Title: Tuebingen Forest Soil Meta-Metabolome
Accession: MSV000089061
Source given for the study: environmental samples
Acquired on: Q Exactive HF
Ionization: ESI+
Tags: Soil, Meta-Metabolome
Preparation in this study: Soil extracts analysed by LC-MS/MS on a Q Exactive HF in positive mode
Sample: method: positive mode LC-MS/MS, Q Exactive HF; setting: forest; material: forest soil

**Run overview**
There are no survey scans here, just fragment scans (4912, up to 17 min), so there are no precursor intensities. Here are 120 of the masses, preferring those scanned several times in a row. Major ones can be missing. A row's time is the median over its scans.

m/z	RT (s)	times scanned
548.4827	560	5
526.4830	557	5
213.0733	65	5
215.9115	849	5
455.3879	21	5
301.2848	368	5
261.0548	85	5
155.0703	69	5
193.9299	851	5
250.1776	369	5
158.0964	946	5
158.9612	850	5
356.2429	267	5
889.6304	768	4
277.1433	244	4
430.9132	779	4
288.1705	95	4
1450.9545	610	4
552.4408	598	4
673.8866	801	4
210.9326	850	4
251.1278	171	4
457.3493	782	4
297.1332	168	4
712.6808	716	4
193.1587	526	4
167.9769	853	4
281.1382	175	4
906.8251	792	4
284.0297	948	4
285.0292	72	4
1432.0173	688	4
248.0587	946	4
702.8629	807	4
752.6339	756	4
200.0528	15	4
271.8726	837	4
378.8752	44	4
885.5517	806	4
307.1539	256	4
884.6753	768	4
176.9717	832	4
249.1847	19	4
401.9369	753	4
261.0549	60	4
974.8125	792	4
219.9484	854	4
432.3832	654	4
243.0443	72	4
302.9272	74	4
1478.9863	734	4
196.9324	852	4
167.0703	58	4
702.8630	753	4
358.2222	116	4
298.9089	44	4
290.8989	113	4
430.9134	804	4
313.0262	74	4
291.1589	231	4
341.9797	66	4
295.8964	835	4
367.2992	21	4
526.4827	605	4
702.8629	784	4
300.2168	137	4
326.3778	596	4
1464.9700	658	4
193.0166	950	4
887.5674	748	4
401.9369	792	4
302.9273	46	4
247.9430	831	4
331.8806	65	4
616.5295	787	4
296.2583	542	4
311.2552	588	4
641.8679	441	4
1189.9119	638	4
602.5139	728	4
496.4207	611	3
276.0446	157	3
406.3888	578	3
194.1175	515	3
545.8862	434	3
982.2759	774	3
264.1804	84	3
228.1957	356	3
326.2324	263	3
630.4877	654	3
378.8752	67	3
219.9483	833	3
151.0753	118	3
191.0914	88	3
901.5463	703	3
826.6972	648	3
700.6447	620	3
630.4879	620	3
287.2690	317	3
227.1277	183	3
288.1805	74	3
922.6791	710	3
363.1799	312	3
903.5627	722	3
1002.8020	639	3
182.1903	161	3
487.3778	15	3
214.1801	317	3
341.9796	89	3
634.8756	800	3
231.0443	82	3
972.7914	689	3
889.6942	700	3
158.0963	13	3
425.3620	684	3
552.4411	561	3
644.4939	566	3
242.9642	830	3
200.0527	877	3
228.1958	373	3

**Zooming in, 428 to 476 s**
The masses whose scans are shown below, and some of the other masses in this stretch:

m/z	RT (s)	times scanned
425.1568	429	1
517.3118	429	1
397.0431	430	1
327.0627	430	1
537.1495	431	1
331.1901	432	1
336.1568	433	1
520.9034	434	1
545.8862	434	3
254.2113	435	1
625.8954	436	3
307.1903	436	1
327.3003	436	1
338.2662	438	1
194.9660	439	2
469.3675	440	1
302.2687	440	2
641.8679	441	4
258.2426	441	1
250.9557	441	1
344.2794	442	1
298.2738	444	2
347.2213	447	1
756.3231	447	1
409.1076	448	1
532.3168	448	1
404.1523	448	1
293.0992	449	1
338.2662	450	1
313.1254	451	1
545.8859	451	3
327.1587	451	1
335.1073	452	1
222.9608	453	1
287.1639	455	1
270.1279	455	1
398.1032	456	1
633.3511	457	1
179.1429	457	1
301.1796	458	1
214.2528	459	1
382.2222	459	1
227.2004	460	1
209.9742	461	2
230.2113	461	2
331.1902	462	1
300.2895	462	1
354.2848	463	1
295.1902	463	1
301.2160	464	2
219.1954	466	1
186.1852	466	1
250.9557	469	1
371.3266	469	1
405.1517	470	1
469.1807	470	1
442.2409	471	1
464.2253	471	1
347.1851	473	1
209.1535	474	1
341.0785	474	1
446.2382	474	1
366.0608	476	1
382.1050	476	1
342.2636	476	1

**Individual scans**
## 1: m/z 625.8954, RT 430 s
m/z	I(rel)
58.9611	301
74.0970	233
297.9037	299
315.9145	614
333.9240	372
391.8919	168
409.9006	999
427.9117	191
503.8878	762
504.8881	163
Reads as inorganic or metal-containing ion. Confidence 0.80.

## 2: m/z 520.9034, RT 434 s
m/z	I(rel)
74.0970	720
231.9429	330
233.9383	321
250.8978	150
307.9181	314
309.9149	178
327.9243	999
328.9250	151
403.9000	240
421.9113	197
Reads as inorganic or metal-containing ion. Confidence 0.65.

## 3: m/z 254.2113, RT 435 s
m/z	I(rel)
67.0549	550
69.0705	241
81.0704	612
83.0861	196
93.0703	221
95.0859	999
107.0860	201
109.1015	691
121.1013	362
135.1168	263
The ion is C15H28NO2+. Confidence 1.00.
Annotated peaks:
  135.1168: C10H15+
  109.1015: C8H13+
  107.0860: C8H11+
  95.0859: C7H11+
  93.0703: C7H9+
  83.0861: C6H11+
  81.0704: C6H9+
  69.0705: C5H9+
  67.0549: C5H7+

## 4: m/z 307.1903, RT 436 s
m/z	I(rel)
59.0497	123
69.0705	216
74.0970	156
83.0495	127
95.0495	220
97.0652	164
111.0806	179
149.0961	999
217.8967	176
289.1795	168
The ion is C18H27O4+. Confidence 0.99.
Annotated peaks:
  289.1795: C18H25O3+
  149.0961: C10H13O+
  111.0806: C7H11O+
  97.0652: C6H9O+
  95.0495: C6H7O+
  83.0495: C5H7O+
  69.0705: C5H9+
  59.0497: C3H7O+

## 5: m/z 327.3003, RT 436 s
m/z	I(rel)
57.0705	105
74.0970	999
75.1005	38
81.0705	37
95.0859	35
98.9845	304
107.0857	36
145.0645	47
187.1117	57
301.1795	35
The ion is C19H39N2O2+. Confidence 0.99.
Annotated peaks:
  74.0970: C4H12N+
  57.0705: C4H9+

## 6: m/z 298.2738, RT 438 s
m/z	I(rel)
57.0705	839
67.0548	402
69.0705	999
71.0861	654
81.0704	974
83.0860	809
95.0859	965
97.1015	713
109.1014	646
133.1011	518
The ion is C18H36NO2+. Confidence 1.00.
Annotated peaks:
  109.1014: C8H13+
  97.1015: C7H13+
  95.0859: C7H11+
  83.0860: C6H11+
  81.0704: C6H9+
  71.0861: C5H11+
  69.0705: C5H9+
  67.0548: C5H7+
  57.0705: C4H9+

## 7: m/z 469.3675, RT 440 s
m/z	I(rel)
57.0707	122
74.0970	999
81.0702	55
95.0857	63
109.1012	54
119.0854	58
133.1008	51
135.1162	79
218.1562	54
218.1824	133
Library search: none. No confident formula. Small ions: 119.0854 C9H11+, 109.1012 C8H13+, 95.0857 C7H11+, 81.0702 C6H9+, 74.0970 C4H12N+.

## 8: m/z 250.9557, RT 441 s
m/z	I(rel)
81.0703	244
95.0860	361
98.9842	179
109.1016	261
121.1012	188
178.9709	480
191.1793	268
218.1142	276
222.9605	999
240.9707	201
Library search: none. No confident formula. Precursor loses CO to 222.9605.

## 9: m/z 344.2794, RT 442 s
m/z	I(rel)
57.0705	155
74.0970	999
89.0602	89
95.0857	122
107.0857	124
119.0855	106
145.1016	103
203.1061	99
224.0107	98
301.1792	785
Tentative composition C19H38NO4+. Confidence 0.78.
Annotated peaks:
  145.1016: C11H13+
  119.0855: C9H11+
  107.0857: C8H11+
  95.0857: C7H11+
  74.0970: C4H12N+
  57.0705: C4H9+

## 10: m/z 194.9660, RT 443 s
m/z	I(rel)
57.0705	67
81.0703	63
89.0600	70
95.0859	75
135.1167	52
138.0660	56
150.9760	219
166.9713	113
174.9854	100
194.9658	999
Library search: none. No confident formula. Precursor loses CO to 166.9713, CO2 to 150.9760.

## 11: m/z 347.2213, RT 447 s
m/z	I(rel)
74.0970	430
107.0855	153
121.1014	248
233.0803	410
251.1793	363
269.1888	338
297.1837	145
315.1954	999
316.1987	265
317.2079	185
The ion is C21H31O4+. Confidence 1.00.
Annotated peaks:
  315.1954: C20H27O3+
  251.1793: C19H23+
  107.0855: C8H11+

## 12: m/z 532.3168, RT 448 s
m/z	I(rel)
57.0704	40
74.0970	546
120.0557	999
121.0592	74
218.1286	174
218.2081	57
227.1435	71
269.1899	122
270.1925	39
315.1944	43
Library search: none. No confident formula. Small ions: 120.0557 C6H6N3+, 74.0970 C4H12N+.

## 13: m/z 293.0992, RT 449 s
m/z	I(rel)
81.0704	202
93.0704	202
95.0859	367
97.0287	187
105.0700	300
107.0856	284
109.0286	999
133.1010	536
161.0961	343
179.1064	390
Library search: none. No confident formula. Small ions: 161.0961 C11H13O+, 109.0286 C6H5O2+, 107.0856 C8H11+, 105.0700 C8H9+, 97.0287 C5H5O2+, 95.0859 C7H11+, 93.0704 C7H9+, 81.0704 C6H9+.

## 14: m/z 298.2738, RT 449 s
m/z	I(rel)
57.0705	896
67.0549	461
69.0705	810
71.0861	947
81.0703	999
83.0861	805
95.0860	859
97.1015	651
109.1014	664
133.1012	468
The ion is C18H36NO2+. Confidence 1.00.
Annotated peaks:
  109.1014: C8H13+
  97.1015: C7H13+
  95.0860: C7H11+
  83.0861: C6H11+
  81.0703: C6H9+
  71.0861: C5H11+
  69.0705: C5H9+
  67.0549: C5H7+
  57.0705: C4H9+

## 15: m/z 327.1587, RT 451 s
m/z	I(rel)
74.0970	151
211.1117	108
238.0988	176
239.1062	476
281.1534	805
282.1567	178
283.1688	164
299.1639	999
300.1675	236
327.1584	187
The ion is C20H23O4+. Confidence 1.00.
Structure candidates for C20H22O4 [M+H]+, most likely first:
  triptonolide, CC(C)c1ccc2c(c1O)C(=O)CC1C3=C(CCC21C)C(=O)OC3, p=0.23
  CC(C)C1=CC2=CC3OC(=O)C4(C)CCC=C(C2=C(O)C1=O)C34C, p=0.11
  CC(C)c1cc2c(cc1O)C1(C)CCCC3(C)C(=O)OC(=C31)C2=O, p=0.09
  Triptoquinonide, CC(C)C1=CC(=O)C2=C(CCC3C4=C(CCC23C)C(=O)OC4)C1=O, p=0.05
  not listed, p=0.52
Annotated peaks:
  327.1584: precursor
  299.1639: C19H23O3+
  281.1534: C19H21O2+
  239.1062: C16H15O2+
  238.0988: C16H14O2+•
  211.1117: C15H15O+

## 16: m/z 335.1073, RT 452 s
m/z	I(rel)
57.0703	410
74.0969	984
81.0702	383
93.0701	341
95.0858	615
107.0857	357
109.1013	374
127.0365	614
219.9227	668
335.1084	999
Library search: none. No confident formula. Small ions: 109.1013 C8H13+, 107.0857 C8H11+, 95.0858 C7H11+, 93.0701 C7H9+, 81.0702 C6H9+, 74.0969 C4H12N+, 57.0703 C4H9+.

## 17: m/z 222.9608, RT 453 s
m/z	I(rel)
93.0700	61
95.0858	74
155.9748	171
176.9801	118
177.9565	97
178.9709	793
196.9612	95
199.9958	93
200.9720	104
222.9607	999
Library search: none. No confident formula. Precursor loses CO2 to 178.9709.

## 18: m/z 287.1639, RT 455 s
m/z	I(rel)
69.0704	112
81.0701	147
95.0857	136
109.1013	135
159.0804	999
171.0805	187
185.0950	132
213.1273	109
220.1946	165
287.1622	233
The ion is C18H23O3+. Confidence 1.00.
Annotated peaks:
  287.1622: precursor
  213.1273: C15H17O+
  171.0805: C12H11O+
  159.0804: C11H11O+
  109.1013: C8H13+
  95.0857: C7H11+
  81.0701: C6H9+
  69.0704: C5H9+

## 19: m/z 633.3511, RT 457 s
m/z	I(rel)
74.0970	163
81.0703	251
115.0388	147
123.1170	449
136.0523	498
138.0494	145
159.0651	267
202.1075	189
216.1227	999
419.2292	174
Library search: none. No confident formula. Small ions: 123.1170 C9H15+, 115.0388 C5H7O3+, 81.0703 C6H9+, 74.0970 C4H12N+.

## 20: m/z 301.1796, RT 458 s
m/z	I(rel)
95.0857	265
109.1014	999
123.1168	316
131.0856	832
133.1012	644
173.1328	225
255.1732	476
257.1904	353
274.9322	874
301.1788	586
The ion is C19H25O3+. Confidence 0.99.
Annotated peaks:
  301.1788: precursor
  257.1904: C18H25O+
  173.1328: C13H17+
  131.0856: C10H11+
  123.1168: C9H15+
  109.1014: C8H13+
  95.0857: C7H11+

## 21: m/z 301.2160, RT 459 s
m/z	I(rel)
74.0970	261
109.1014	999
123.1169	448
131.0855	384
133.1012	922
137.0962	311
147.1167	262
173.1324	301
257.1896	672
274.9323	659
The ion is C20H29O2+. Confidence 1.00.
Annotated peaks:
  257.1896: C18H25O+
  173.1324: C13H17+
  147.1167: C11H15+
  137.0962: C9H13O+
  131.0855: C10H11+
  123.1169: C9H15+
  109.1014: C8H13+

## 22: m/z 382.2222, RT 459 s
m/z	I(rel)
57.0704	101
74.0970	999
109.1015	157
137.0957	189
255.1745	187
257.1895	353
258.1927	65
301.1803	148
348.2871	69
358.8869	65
The ion is C20H32NO6+. Confidence 0.99.
Annotated peaks:
  301.1803: C19H25O3+
  255.1745: C18H23O+
  137.0957: C9H13O+
  109.1015: C8H13+
  57.0704: C4H9+

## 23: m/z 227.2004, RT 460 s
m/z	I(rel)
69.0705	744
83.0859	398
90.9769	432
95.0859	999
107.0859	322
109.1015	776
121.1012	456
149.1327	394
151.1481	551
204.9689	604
Ion C14H27O2+, likely [M+H]+ of C14H26O2; structure open. Confidence 0.92.
Annotated peaks:
  151.1481: C11H19+
  149.1327: C11H17+
  109.1015: C8H13+
  107.0859: C8H11+
  95.0859: C7H11+
  83.0859: C6H11+
  69.0705: C5H9+

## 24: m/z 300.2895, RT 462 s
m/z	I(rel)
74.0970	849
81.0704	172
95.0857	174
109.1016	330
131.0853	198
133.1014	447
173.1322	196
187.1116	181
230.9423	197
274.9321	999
Tentative composition C18H38NO2+. Confidence 0.85.
Annotated peaks:
  109.1016: C8H13+
  95.0857: C7H11+
  81.0704: C6H9+

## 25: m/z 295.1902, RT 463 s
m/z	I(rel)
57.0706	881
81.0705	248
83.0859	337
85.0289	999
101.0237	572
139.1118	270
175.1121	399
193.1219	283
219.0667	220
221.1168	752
The ion is C17H27O4+. Confidence 1.00.
Annotated peaks:
  221.1168: C13H17O3+
  193.1219: C12H17O2+
  175.1121: C12H15O+
  139.1118: C9H15O+
  101.0237: C4H5O3+
  85.0289: C4H5O2+
  83.0859: C6H11+
  81.0705: C6H9+
  57.0706: C4H9+

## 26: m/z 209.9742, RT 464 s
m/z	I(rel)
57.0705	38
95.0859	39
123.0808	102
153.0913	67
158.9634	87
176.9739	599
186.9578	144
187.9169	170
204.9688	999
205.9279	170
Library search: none. No confident formula.

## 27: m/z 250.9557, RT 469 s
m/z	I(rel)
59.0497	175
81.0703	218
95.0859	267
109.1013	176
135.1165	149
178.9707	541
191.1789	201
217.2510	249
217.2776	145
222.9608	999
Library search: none. No confident formula. Precursor loses CO to 222.9608.

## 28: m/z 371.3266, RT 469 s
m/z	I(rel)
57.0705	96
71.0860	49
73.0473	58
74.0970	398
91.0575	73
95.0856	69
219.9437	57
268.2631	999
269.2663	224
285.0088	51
The ion is C21H43N2O3+. Confidence 1.00.
Annotated peaks:
  268.2631: C17H34NO+
  95.0856: C7H11+
  74.0970: C4H12N+
  71.0860: C5H11+
  57.0705: C4H9+

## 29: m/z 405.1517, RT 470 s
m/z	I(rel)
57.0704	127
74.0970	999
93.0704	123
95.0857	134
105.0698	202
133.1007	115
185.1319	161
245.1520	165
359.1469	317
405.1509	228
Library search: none. No confident formula. Precursor loses CH2O2 to 359.1469. Small ions: 105.0698 C8H9+, 95.0857 C7H11+, 93.0704 C7H9+, 74.0970 C4H12N+, 57.0704 C4H9+.

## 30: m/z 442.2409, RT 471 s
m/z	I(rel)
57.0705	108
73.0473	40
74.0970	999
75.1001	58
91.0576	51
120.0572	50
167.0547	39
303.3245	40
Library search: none. Candidate ion formulas, none certain: C26H36NO3S+ 0.18. Small ions: 74.0970 C4H12N+.

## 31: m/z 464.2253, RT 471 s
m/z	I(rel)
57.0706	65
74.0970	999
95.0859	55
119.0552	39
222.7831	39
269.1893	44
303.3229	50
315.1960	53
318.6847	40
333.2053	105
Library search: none. No confident formula. Small ions: 95.0859 C7H11+, 74.0970 C4H12N+.

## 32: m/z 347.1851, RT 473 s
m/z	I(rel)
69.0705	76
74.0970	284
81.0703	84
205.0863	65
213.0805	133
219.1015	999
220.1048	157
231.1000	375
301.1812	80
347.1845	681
The ion is C20H27O5+. Confidence 0.99.
Annotated peaks:
  347.1845: precursor
  301.1812: C19H25O3+
  219.1015: C13H15O3+
  205.0863: C12H13O3+
  81.0703: C6H9+
  69.0705: C5H9+

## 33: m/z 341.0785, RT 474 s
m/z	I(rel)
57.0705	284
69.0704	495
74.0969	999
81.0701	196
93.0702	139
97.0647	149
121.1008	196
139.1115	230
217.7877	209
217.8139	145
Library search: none. No confident formula. Small ions: 139.1115 C9H15O+, 97.0647 C6H9O+, 93.0702 C7H9+, 81.0701 C6H9+, 74.0969 C4H12N+, 69.0704 C5H9+.

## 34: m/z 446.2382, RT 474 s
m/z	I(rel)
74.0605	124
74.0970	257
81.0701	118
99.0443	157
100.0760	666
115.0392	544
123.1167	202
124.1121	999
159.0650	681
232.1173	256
The ion is C21H36NO9+. Confidence 0.91.
Annotated peaks:
  159.0650: C7H11O4+
  124.1121: C8H14N+
  123.1167: C9H15+
  115.0392: C5H7O3+
  100.0760: C5H10NO+
  99.0443: C5H7O2+
  81.0701: C6H9+
  74.0970: C4H12N+
  74.0605: C3H8NO+

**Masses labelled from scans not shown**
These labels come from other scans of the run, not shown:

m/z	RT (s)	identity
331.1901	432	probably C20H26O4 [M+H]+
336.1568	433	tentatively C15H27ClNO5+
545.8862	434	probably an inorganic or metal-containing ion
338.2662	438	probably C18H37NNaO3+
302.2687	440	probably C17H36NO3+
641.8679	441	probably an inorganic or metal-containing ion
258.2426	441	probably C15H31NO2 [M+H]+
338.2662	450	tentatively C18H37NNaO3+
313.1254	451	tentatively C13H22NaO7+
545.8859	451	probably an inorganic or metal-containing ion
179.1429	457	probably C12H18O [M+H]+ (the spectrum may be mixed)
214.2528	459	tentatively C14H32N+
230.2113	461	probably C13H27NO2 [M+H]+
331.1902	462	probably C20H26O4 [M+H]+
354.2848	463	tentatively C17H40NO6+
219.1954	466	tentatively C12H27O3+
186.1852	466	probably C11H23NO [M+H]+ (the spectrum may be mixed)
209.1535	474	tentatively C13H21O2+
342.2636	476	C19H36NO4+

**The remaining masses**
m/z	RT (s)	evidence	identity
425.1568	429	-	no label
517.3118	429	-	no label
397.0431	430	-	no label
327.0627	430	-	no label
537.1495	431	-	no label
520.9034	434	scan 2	probably an inorganic or metal-containing ion
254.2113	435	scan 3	C15H28NO2+
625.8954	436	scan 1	probably an inorganic or metal-containing ion
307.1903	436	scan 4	C18H27O4+
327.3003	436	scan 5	C19H39N2O2+
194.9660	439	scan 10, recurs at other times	no label (perhaps background, or a peak's tail)
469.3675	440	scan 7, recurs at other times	no label (perhaps background, or a peak's tail)
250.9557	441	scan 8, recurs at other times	no label (perhaps background, or a peak's tail)
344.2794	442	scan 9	tentatively C19H38NO4+
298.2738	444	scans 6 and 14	C18H36NO2+
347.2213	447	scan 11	C21H31O4+
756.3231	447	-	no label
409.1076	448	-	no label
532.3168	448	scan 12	no label
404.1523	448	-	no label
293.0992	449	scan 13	no label
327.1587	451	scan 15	C20H23O4+
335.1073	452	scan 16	no label
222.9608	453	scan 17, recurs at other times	no label (perhaps background, or a peak's tail)
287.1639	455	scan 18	C18H23O3+
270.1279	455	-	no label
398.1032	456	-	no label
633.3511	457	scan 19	no label
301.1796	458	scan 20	C19H25O3+
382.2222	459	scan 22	C20H32NO6+
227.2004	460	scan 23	probably C14H26O2 [M+H]+
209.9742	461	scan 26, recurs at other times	no label (perhaps background, or a peak's tail)
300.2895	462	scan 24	tentatively C18H38NO2+
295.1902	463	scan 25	C17H27O4+
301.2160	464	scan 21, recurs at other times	C20H29O2+ (perhaps background, or a peak's tail)
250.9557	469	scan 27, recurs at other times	no label (perhaps background, or a peak's tail)
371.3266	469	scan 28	C21H43N2O3+
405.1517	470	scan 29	no label
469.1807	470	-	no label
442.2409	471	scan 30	no label
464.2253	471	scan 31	no label
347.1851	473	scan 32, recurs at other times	C20H27O5+ (perhaps background, or a peak's tail)
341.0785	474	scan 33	no label
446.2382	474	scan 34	C21H36NO9+
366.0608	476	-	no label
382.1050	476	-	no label